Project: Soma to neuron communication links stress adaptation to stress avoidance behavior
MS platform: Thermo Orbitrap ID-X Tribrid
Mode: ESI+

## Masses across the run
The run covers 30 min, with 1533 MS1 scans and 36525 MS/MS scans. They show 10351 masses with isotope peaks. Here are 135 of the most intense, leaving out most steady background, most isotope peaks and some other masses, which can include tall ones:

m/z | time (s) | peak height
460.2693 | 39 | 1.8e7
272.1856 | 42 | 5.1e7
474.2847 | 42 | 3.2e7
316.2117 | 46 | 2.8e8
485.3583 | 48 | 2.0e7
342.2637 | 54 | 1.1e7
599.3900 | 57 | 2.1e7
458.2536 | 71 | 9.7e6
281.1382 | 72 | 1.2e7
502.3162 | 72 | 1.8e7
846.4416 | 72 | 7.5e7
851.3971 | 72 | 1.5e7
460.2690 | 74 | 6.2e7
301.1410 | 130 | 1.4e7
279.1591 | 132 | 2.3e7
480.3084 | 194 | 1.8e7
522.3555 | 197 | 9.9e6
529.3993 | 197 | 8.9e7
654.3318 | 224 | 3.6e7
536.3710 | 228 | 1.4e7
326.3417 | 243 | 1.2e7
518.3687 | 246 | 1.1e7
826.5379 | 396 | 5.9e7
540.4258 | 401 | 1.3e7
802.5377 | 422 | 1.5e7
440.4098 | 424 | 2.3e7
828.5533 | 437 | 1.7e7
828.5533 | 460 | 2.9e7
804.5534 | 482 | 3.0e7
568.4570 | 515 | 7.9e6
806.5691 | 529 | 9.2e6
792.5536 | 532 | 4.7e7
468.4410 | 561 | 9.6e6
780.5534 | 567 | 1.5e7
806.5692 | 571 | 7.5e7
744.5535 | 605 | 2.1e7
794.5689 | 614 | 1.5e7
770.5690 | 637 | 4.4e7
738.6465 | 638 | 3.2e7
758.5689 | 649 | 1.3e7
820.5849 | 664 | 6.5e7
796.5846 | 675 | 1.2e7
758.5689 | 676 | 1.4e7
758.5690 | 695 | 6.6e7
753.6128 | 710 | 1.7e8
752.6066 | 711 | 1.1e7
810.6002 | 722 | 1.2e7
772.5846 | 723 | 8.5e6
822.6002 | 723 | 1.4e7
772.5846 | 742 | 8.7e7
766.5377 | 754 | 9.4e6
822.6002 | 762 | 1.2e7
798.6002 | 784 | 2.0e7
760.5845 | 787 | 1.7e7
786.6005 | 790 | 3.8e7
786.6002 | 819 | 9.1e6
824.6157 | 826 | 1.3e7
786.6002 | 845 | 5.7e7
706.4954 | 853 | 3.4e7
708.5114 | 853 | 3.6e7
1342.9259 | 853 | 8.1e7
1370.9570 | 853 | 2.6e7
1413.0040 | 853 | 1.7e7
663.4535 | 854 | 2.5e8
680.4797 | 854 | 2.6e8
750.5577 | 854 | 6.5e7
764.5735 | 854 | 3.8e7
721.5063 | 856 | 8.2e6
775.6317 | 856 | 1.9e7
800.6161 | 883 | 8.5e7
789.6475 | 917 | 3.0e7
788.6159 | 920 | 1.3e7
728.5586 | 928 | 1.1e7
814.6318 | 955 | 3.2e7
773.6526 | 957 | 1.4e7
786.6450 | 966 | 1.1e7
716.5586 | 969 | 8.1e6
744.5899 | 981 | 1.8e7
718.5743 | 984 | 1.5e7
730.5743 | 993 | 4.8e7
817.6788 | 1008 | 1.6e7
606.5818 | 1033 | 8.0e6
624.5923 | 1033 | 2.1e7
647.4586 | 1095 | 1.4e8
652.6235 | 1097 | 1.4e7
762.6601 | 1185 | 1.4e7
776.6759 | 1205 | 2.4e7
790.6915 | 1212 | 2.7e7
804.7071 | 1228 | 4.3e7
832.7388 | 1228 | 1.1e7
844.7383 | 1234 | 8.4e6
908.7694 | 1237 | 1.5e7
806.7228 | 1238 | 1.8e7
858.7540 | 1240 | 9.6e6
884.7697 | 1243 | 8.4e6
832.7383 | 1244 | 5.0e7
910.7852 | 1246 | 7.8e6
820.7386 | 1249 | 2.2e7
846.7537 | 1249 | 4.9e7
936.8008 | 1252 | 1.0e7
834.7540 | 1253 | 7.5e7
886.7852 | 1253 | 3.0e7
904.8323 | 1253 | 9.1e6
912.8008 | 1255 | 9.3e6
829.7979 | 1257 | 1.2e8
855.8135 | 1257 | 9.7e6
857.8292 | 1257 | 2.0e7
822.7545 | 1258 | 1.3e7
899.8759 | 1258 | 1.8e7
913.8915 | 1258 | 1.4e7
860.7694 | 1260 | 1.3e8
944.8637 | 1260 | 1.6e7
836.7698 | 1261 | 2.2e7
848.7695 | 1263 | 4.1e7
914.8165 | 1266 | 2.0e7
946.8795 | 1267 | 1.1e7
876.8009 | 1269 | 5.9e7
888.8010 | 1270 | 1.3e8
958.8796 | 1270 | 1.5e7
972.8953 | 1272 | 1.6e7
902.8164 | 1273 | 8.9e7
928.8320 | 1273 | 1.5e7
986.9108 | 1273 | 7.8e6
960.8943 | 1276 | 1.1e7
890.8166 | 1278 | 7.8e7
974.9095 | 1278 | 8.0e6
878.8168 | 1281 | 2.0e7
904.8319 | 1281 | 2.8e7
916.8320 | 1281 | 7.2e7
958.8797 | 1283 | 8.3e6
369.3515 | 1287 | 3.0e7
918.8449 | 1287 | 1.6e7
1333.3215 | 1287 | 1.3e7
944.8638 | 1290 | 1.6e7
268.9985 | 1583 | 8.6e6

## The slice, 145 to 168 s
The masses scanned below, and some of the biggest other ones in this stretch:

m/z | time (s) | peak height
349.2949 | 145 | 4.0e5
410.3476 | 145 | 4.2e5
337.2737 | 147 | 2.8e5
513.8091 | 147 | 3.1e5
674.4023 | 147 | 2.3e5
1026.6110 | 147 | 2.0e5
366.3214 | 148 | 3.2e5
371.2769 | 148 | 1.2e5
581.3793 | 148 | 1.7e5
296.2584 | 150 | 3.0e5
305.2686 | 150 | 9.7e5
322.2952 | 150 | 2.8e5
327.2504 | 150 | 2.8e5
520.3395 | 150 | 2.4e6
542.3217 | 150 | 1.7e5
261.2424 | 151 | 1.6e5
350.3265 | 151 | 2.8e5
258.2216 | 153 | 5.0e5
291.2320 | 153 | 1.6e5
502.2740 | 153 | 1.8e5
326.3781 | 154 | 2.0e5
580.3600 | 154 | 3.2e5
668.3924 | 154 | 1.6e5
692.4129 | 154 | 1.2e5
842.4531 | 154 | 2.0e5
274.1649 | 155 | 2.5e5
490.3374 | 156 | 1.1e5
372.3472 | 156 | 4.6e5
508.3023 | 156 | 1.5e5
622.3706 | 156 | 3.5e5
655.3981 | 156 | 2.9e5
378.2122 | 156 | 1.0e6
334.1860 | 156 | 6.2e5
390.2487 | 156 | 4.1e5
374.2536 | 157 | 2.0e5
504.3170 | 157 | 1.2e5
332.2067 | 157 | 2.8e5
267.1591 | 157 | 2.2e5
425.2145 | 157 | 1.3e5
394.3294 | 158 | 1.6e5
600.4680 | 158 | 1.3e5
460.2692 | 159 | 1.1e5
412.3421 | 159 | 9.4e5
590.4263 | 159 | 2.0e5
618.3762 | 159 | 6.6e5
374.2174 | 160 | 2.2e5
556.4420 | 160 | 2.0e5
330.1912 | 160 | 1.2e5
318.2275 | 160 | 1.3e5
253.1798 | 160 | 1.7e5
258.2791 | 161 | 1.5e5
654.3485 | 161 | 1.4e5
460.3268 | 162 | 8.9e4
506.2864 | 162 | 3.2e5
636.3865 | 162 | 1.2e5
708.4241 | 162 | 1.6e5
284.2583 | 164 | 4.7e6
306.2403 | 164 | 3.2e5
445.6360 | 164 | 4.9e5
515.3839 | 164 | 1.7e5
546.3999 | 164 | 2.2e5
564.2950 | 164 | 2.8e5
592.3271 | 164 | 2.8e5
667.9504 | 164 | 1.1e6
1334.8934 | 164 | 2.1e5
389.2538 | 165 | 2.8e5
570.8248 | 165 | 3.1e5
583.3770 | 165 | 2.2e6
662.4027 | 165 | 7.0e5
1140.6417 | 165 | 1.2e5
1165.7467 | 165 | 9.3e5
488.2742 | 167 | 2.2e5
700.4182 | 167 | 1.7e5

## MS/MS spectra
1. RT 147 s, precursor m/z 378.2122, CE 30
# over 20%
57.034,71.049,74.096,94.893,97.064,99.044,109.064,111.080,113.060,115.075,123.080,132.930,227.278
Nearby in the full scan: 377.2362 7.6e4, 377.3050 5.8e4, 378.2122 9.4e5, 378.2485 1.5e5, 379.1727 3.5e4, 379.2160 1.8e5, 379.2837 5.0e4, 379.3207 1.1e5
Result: Composition C17H32NO8+; not identified further. Estimated probability 0.98.
Annotated peaks: 57.034 C3H5O+; 71.049 C4H7O+; 97.064 C6H9O+; 99.044 C5H7O2+; 109.064 C7H9O+; 111.080 C7H11O+; 113.060 C6H9O2+; 115.075 C6H11O2+; 123.080 C8H11O+

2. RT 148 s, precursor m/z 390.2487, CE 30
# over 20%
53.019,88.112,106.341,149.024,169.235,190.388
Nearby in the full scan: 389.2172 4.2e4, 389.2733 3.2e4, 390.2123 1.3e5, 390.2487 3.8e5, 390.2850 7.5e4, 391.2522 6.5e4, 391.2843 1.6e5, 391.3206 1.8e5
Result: Best ion formula, uncertain: C19H36NO7+. This scan alone may not settle the call. Some main peaks are unassigned, so the spectrum may be mixed.

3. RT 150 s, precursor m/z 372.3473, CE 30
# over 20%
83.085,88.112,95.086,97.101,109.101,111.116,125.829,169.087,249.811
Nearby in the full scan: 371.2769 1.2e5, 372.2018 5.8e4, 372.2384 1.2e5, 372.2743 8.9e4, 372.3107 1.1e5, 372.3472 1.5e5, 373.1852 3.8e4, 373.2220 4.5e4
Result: Composition C22H46NO3+; not identified further. Estimated probability 0.99.
Annotated peaks: 83.085 C6H11+; 88.112 C5H14N+; 95.086 C7H11+; 97.101 C7H13+; 109.101 C8H13+; 111.116 C8H15+

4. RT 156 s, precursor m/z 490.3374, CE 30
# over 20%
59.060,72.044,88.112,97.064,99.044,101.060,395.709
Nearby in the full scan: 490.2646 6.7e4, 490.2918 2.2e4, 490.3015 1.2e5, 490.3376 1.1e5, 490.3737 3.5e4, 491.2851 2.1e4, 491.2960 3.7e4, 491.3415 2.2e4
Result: Ranked ion formulas (unconfirmed): C25H48NO8+, score 0.88. Assuming C25H48NO8+: fragment formulas: 101.060 C5H9O2+, 99.044 C5H7O2+, 97.064 C6H9O+. The spectrum may be mixed.

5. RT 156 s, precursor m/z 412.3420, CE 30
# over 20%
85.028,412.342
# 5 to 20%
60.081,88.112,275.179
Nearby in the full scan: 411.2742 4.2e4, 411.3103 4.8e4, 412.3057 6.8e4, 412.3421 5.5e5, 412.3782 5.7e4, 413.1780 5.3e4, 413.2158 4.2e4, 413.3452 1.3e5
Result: Composition C24H46NO4+; not identified further. Estimated probability 0.99. Likely class: Fatty Acyls.
Annotated peaks: 60.081 C3H10N+; 85.028 C4H5O2+; 88.112 C5H14N+; 412.342 precursor

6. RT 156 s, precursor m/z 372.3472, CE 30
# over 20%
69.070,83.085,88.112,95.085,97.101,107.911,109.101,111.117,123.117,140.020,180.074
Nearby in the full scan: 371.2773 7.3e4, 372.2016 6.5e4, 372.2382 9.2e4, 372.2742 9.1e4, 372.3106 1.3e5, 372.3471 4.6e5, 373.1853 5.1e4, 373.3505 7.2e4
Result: Composition C22H46NO3+; not identified further. Estimated probability 0.99.
Annotated peaks: 69.070 C5H9+; 83.085 C6H11+; 88.112 C5H14N+; 95.085 C7H11+; 97.101 C7H13+; 109.101 C8H13+; 111.117 C8H15+; 123.117 C9H15+

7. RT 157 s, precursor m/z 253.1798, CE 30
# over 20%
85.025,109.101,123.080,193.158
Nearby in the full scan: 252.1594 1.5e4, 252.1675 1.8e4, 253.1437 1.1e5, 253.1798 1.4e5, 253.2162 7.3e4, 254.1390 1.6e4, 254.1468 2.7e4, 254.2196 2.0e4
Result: Composition C15H25O3+; not identified further. Estimated probability 0.98.
Annotated peaks: 109.101 C8H13+; 123.080 C8H11O+; 193.158 C13H21O+ loss of C2H4O2
Structure candidates for C15H24O3 [M+H]+, most likely first: 1-(2,6,6-trimethyl-3-oxocyclohexen-1-yl)butan-2-yl acetate, CCC(CC1=C(C)C(=O)CCC1(C)C)OC(C)=O 0.26; COC(=O)C1(C)CC2C(=O)C(C)C1CC2C(C)C 0.07; methyl 1-[(E)-oct-1-enyl]-2-oxocyclopentane-1-carboxylate, CCCCCCC=CC1(C(=O)OC)CCCC1=O 0.05; other 0.62

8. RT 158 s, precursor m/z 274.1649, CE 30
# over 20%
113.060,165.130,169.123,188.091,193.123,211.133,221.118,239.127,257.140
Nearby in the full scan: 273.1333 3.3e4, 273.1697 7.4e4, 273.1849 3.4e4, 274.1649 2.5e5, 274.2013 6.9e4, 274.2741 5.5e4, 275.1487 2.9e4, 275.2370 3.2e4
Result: Composition C13H24NO5+; not identified further. Estimated probability 1.00.
Annotated peaks: 113.060 C6H9O2+; 169.123 C10H17O2+; 188.091 C8H14NO4+ loss of C5H10O; 193.123 C12H17O2+; 211.133 C12H19O3+ loss of CH5NO2; 239.127 C13H19O4+ loss of H2O + NH3

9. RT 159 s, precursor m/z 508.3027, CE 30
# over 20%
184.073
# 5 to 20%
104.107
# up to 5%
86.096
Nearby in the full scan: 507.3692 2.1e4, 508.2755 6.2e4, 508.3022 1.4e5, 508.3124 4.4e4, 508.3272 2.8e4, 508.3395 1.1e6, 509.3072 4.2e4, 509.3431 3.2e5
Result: Likely formula C24H46NO8P ([M+H]+, ion C24H47NO8P+). Estimated probability 0.84. Likely class: Glycerophospholipids. The spectrum may be mixed.
Annotated peaks: 104.107 C5H14NO+; 184.073 C5H15NO4P+

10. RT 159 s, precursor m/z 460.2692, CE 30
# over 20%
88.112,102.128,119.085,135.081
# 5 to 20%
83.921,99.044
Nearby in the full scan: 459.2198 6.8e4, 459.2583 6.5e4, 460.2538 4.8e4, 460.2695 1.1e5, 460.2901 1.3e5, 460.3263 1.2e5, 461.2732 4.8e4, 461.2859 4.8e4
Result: Best ion formula, uncertain: C26H38NO6+. This scan alone may not settle the call. Estimated probability 0.80. The spectrum may be mixed.
Annotated peaks: 99.044 C5H7O2+; 119.085 C9H11+; 135.081 C9H11O+

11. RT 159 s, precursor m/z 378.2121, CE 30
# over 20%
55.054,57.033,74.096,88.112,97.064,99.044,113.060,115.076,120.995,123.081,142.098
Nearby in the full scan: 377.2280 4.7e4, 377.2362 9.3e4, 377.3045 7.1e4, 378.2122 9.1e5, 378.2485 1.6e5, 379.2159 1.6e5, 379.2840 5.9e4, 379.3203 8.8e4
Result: Composition C17H32NO8+; not identified further. Estimated probability 0.98.
Annotated peaks: 55.054 C4H7+; 57.033 C3H5O+; 97.064 C6H9O+; 99.044 C5H7O2+; 113.060 C6H9O2+; 115.076 C6H11O2+; 123.081 C8H11O+

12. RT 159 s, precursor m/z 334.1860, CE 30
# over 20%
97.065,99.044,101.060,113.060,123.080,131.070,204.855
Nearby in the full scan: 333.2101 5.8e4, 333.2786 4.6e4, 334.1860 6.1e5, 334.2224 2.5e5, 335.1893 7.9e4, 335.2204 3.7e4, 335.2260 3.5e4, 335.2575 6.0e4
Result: Composition C15H28NO7+; not identified further. Estimated probability 0.97.
Annotated peaks: 97.065 C6H9O+; 99.044 C5H7O2+; 101.060 C5H9O2+; 113.060 C6H9O2+; 123.080 C8H11O+; 131.070 C6H11O3+

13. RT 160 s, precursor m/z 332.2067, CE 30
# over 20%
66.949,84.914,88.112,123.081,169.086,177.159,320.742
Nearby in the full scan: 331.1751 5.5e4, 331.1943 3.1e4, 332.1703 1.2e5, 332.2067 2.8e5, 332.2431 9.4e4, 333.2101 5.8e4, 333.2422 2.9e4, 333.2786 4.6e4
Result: Best ion formula, uncertain: C16H30NO6+. This scan alone may not settle the call. Estimated probability 0.89.
Annotated peaks: 88.112 C5H14N+; 123.081 C8H11O+; 169.086 C9H13O3+

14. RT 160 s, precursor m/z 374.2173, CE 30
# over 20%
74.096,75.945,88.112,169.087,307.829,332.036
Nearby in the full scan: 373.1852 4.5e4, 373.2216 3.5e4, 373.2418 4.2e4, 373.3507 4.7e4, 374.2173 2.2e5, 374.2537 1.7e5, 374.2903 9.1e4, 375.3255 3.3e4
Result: Best ion formula, uncertain: C18H32NO7+. This scan alone may not settle the call. The spectrum may be mixed.

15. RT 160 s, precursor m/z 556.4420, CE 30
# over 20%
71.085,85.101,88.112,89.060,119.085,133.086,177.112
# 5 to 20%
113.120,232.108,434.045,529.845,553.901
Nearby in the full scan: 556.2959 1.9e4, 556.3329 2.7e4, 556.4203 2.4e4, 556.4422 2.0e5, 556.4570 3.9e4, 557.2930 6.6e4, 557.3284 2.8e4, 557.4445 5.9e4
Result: Best ion formula, uncertain: C28H62NO9+. Estimated probability 0.62.
Annotated peaks: 71.085 C5H11+; 85.101 C6H13+; 89.060 C4H9O2+; 119.085 C9H11+; 133.086 C6H13O3+; 177.112 C8H17O4+

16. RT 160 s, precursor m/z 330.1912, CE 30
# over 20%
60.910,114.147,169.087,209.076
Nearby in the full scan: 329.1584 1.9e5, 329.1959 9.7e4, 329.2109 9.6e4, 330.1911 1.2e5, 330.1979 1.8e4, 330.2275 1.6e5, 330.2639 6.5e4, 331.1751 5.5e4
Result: Best ion formula, uncertain: C16H28NO6+. This scan alone may not settle the call. Some main peaks are unassigned, so the spectrum may be mixed. The spectrum may be mixed.

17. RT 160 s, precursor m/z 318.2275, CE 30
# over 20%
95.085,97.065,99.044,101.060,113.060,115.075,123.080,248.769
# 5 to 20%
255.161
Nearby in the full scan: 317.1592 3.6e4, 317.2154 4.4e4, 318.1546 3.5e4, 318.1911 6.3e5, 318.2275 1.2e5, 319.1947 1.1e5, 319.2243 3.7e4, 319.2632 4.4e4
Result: Best ion formula, uncertain: C16H32NO5+. Estimated probability 0.83. The spectrum may be mixed.
Annotated peaks: 95.085 C7H11+; 97.065 C6H9O+; 99.044 C5H7O2+; 101.060 C5H9O2+; 113.060 C6H9O2+; 115.075 C6H11O2+; 123.080 C8H11O+

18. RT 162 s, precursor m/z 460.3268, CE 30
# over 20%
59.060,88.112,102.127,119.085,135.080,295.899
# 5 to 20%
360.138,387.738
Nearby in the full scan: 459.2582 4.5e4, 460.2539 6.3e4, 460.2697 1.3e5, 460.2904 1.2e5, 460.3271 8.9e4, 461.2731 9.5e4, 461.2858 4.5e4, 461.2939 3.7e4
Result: Ranked ion formulas (unconfirmed): C24H46NO7+, score 0.71. Assuming C24H46NO7+: fragments: 135.080 C9H11O+, 119.085 C9H11+. The spectrum may be mixed.

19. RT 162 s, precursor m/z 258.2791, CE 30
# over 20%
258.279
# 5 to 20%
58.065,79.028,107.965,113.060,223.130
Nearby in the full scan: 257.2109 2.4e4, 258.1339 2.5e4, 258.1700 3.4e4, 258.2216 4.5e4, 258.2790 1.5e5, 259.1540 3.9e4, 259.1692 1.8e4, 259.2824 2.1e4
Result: Best ion formula, uncertain: C16H36NO+.

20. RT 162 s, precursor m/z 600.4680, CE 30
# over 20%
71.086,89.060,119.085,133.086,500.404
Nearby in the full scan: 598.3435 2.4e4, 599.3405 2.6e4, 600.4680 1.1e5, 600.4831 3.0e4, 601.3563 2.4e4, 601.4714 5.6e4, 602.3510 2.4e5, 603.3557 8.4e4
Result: [M+NH4]+ of C30H62O10; a weak lead is Polidocanol, CCCCCCCCCCCCOCCOCCOCCOCCOCCOCCOCCOCCOCCO or something close to it. Estimated probability 0.67. Likely class: Organooxygen compounds.
Annotated peaks: 71.086 C5H11+; 89.060 C4H9O2+; 119.085 C9H11+; 133.086 C6H13O3+
Structure candidates for C30H62O10 [M+NH4]+, most likely first: Polidocanol, CCCCCCCCCCCCOCCOCCOCCOCCOCCOCCOCCOCCOCCO 0.32; CCCCCCCOCCOCCOCCOCCOCCOCCOCCOCCOCCOCCCCC 0.06; other 0.62

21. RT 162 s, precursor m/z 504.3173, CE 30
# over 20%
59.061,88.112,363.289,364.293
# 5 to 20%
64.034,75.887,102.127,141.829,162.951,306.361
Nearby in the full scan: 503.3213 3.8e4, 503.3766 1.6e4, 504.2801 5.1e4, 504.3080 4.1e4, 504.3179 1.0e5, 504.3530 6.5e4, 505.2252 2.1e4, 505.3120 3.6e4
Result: Low-mass fragments fit 102.127 C6H16N+, 88.112 C5H14N+, 59.061 C2H7N2+. The spectrum may be mixed.

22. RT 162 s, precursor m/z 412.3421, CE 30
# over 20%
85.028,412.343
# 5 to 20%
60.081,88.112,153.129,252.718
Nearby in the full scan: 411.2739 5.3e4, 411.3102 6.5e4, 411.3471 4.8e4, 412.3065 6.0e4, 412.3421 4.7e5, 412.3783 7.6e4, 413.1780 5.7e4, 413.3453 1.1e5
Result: Composition C24H46NO4+; not identified further. Estimated probability 0.99. Likely class: Fatty Acyls.
Annotated peaks: 60.081 C3H10N+; 85.028 C4H5O2+; 88.112 C5H14N+; 412.343 precursor

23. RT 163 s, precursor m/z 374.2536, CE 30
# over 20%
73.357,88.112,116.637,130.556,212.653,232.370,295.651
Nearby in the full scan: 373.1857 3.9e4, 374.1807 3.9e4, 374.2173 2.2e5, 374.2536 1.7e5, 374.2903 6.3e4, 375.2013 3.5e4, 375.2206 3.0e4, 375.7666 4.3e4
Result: Best ion formula, uncertain: C19H36NO6+. This scan alone may not settle the call. Some main peaks are unassigned, so the spectrum may be mixed. The spectrum may be mixed.

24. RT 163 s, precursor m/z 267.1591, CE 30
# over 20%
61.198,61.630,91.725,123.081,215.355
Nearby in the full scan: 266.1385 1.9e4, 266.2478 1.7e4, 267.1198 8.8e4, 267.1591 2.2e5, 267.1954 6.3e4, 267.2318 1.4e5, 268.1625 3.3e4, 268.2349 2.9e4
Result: Composition C15H23O4+; not identified further. This scan alone may not settle the call. The spectrum may be mixed.

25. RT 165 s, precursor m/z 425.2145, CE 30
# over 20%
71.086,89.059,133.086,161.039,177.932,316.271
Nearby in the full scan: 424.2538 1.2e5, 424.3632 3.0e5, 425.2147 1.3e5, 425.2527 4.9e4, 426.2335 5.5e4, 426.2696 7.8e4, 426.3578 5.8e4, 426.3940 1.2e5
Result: Best ion formula, uncertain: C20H34NaO8+. Another ion of the same compound would help confirm this. Estimated probability 0.79. The spectrum may be mixed.
Annotated peaks: 71.086 C5H11+; 89.059 C4H9O2+; 133.086 C6H13O3+

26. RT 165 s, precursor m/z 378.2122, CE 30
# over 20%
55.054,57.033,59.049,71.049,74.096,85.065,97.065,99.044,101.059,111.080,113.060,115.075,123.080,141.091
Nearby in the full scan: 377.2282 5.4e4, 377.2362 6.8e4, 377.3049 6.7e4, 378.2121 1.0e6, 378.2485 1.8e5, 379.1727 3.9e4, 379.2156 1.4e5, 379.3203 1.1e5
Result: Composition C17H32NO8+; not identified further. Estimated probability 0.91.
Annotated peaks: 55.054 C4H7+; 57.033 C3H5O+; 59.049 C3H7O+; 71.049 C4H7O+; 85.065 C5H9O+; 97.065 C6H9O+; 99.044 C5H7O2+; 101.059 C5H9O2+; 111.080 C7H11O+; 113.060 C6H9O2+; 115.075 C6H11O2+; 123.080 C8H11O+; 141.091 C8H13O2+

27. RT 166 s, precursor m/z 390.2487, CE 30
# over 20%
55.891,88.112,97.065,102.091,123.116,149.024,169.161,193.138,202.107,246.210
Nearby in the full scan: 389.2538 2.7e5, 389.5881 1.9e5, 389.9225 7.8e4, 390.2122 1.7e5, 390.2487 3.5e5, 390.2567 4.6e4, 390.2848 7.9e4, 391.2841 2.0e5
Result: Best ion formula, uncertain: C19H36NO7+. This scan alone may not settle the call. Estimated probability 0.82. The spectrum may be mixed.
Annotated peaks: 88.112 C5H14N+; 97.065 C6H9O+; 102.091 C5H12NO+; 123.116 C9H15+; 149.024 C8H5O3+; 202.107 C9H16NO4+

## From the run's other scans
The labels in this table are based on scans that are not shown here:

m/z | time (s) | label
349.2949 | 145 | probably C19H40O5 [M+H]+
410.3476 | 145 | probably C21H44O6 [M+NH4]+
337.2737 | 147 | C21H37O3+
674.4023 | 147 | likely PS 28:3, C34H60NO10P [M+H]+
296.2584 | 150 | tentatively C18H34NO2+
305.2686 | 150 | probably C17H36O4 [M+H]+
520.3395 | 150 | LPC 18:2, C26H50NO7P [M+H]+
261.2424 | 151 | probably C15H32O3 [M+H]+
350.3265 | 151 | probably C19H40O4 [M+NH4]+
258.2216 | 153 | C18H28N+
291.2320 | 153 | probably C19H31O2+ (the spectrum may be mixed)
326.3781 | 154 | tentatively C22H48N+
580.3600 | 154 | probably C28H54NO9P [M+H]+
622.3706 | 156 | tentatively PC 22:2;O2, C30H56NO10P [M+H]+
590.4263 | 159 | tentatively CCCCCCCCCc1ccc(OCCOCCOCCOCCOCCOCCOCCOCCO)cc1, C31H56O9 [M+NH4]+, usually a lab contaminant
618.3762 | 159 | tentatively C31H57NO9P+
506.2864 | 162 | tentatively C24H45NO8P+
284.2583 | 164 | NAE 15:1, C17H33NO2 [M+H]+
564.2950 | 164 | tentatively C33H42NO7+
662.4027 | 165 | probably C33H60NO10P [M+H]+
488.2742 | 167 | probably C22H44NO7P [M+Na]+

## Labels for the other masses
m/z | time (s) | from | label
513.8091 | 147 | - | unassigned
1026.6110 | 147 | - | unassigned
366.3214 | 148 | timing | probably [M+NH4]+ of the molecule that gives 349.2949 (C19H40O5)
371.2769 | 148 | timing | probably [M+Na]+ of the molecule that gives 349.2949 (C19H40O5)
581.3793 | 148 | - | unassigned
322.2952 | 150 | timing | probably [M+NH4]+ of the molecule that gives 305.2686 (C17H36O4)
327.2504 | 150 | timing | probably [M+Na]+ of the molecule that gives 305.2686 (C17H36O4)
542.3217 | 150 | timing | probably [M+Na]+ of the molecule that gives 520.3395 (LPC 18:2)
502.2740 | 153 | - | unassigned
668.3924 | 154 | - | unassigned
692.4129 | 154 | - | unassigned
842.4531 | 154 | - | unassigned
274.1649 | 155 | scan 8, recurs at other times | C13H24NO5+ (perhaps background, or a peak's tail)
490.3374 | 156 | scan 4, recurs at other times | unassigned (perhaps background, or a peak's tail)
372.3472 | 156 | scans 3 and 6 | C22H46NO3+
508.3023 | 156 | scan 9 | probably C24H46NO8P [M+H]+ (the spectrum may be mixed)
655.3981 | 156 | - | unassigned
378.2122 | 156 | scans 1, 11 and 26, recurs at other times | C17H32NO8+ (perhaps background, or a peak's tail)
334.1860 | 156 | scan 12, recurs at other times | C15H28NO7+ (perhaps background, or a peak's tail)
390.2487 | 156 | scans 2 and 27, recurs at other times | tentatively C19H36NO7+ (the spectrum may be mixed) (perhaps background, or a peak's tail)
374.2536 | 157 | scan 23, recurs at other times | tentatively C19H36NO6+ (the spectrum may be mixed) (perhaps background, or a peak's tail)
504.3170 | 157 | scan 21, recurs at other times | unassigned (perhaps background, or a peak's tail)
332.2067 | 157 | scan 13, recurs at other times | tentatively C16H30NO6+ (perhaps background, or a peak's tail)
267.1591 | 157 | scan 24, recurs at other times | probably C15H23O4+ (the spectrum may be mixed) (perhaps background, or a peak's tail)
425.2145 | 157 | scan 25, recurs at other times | tentatively C20H34NaO8+ (the spectrum may be mixed) (perhaps background, or a peak's tail)
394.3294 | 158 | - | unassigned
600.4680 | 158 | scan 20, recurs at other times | tentatively Polidocanol or an isomer, C30H62O10 [M+NH4]+, usually a lab contaminant (perhaps background, or a peak's tail)
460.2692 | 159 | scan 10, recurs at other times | tentatively C26H38NO6+ (the spectrum may be mixed) (perhaps background, or a peak's tail)
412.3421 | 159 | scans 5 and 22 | C24H46NO4+
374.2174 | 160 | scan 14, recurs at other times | tentatively C18H32NO7+ (the spectrum may be mixed) (perhaps background, or a peak's tail)
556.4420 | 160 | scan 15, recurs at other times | tentatively C28H62NO9+ (perhaps background, or a peak's tail)
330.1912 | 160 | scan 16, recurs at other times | tentatively C16H28NO6+ (the spectrum may be mixed) (perhaps background, or a peak's tail)
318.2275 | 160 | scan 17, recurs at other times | tentatively C16H32NO5+ (the spectrum may be mixed) (perhaps background, or a peak's tail)
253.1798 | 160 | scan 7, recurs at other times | C15H25O3+ (perhaps background, or a peak's tail)
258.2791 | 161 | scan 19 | tentatively C16H36NO+
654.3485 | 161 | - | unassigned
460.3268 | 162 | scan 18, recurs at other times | unassigned (perhaps background, or a peak's tail)
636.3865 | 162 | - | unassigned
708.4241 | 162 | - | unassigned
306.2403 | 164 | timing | probably [M+Na]+ of the molecule that gives 284.2583 (NAE 15:1)
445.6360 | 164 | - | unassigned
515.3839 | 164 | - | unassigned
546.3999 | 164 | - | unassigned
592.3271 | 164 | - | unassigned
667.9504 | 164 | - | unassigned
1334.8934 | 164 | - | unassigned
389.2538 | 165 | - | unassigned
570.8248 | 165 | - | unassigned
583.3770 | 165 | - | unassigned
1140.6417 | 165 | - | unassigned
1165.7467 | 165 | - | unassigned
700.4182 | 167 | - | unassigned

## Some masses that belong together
- At 145 s, 3 masses probably come from one molecule, C19H40O5: 349.2949 [M+H]+, 371.2769 [M+Na]+ and 366.3214 [M+NH4]+.
- At 150 s, 2 masses probably come from one molecule, LPC 18:2 (C26H50NO7P): 520.3395 [M+H]+ and 542.3217 [M+Na]+.
- At 150 s, 3 masses probably come from one molecule, C17H36O4: 305.2686 [M+H]+, 327.2504 [M+Na]+ and 322.2952 [M+NH4]+.
- At 164 s, 2 masses probably come from one molecule, NAE 15:1 (C17H33NO2): 284.2583 [M+H]+ and 306.2403 [M+Na]+.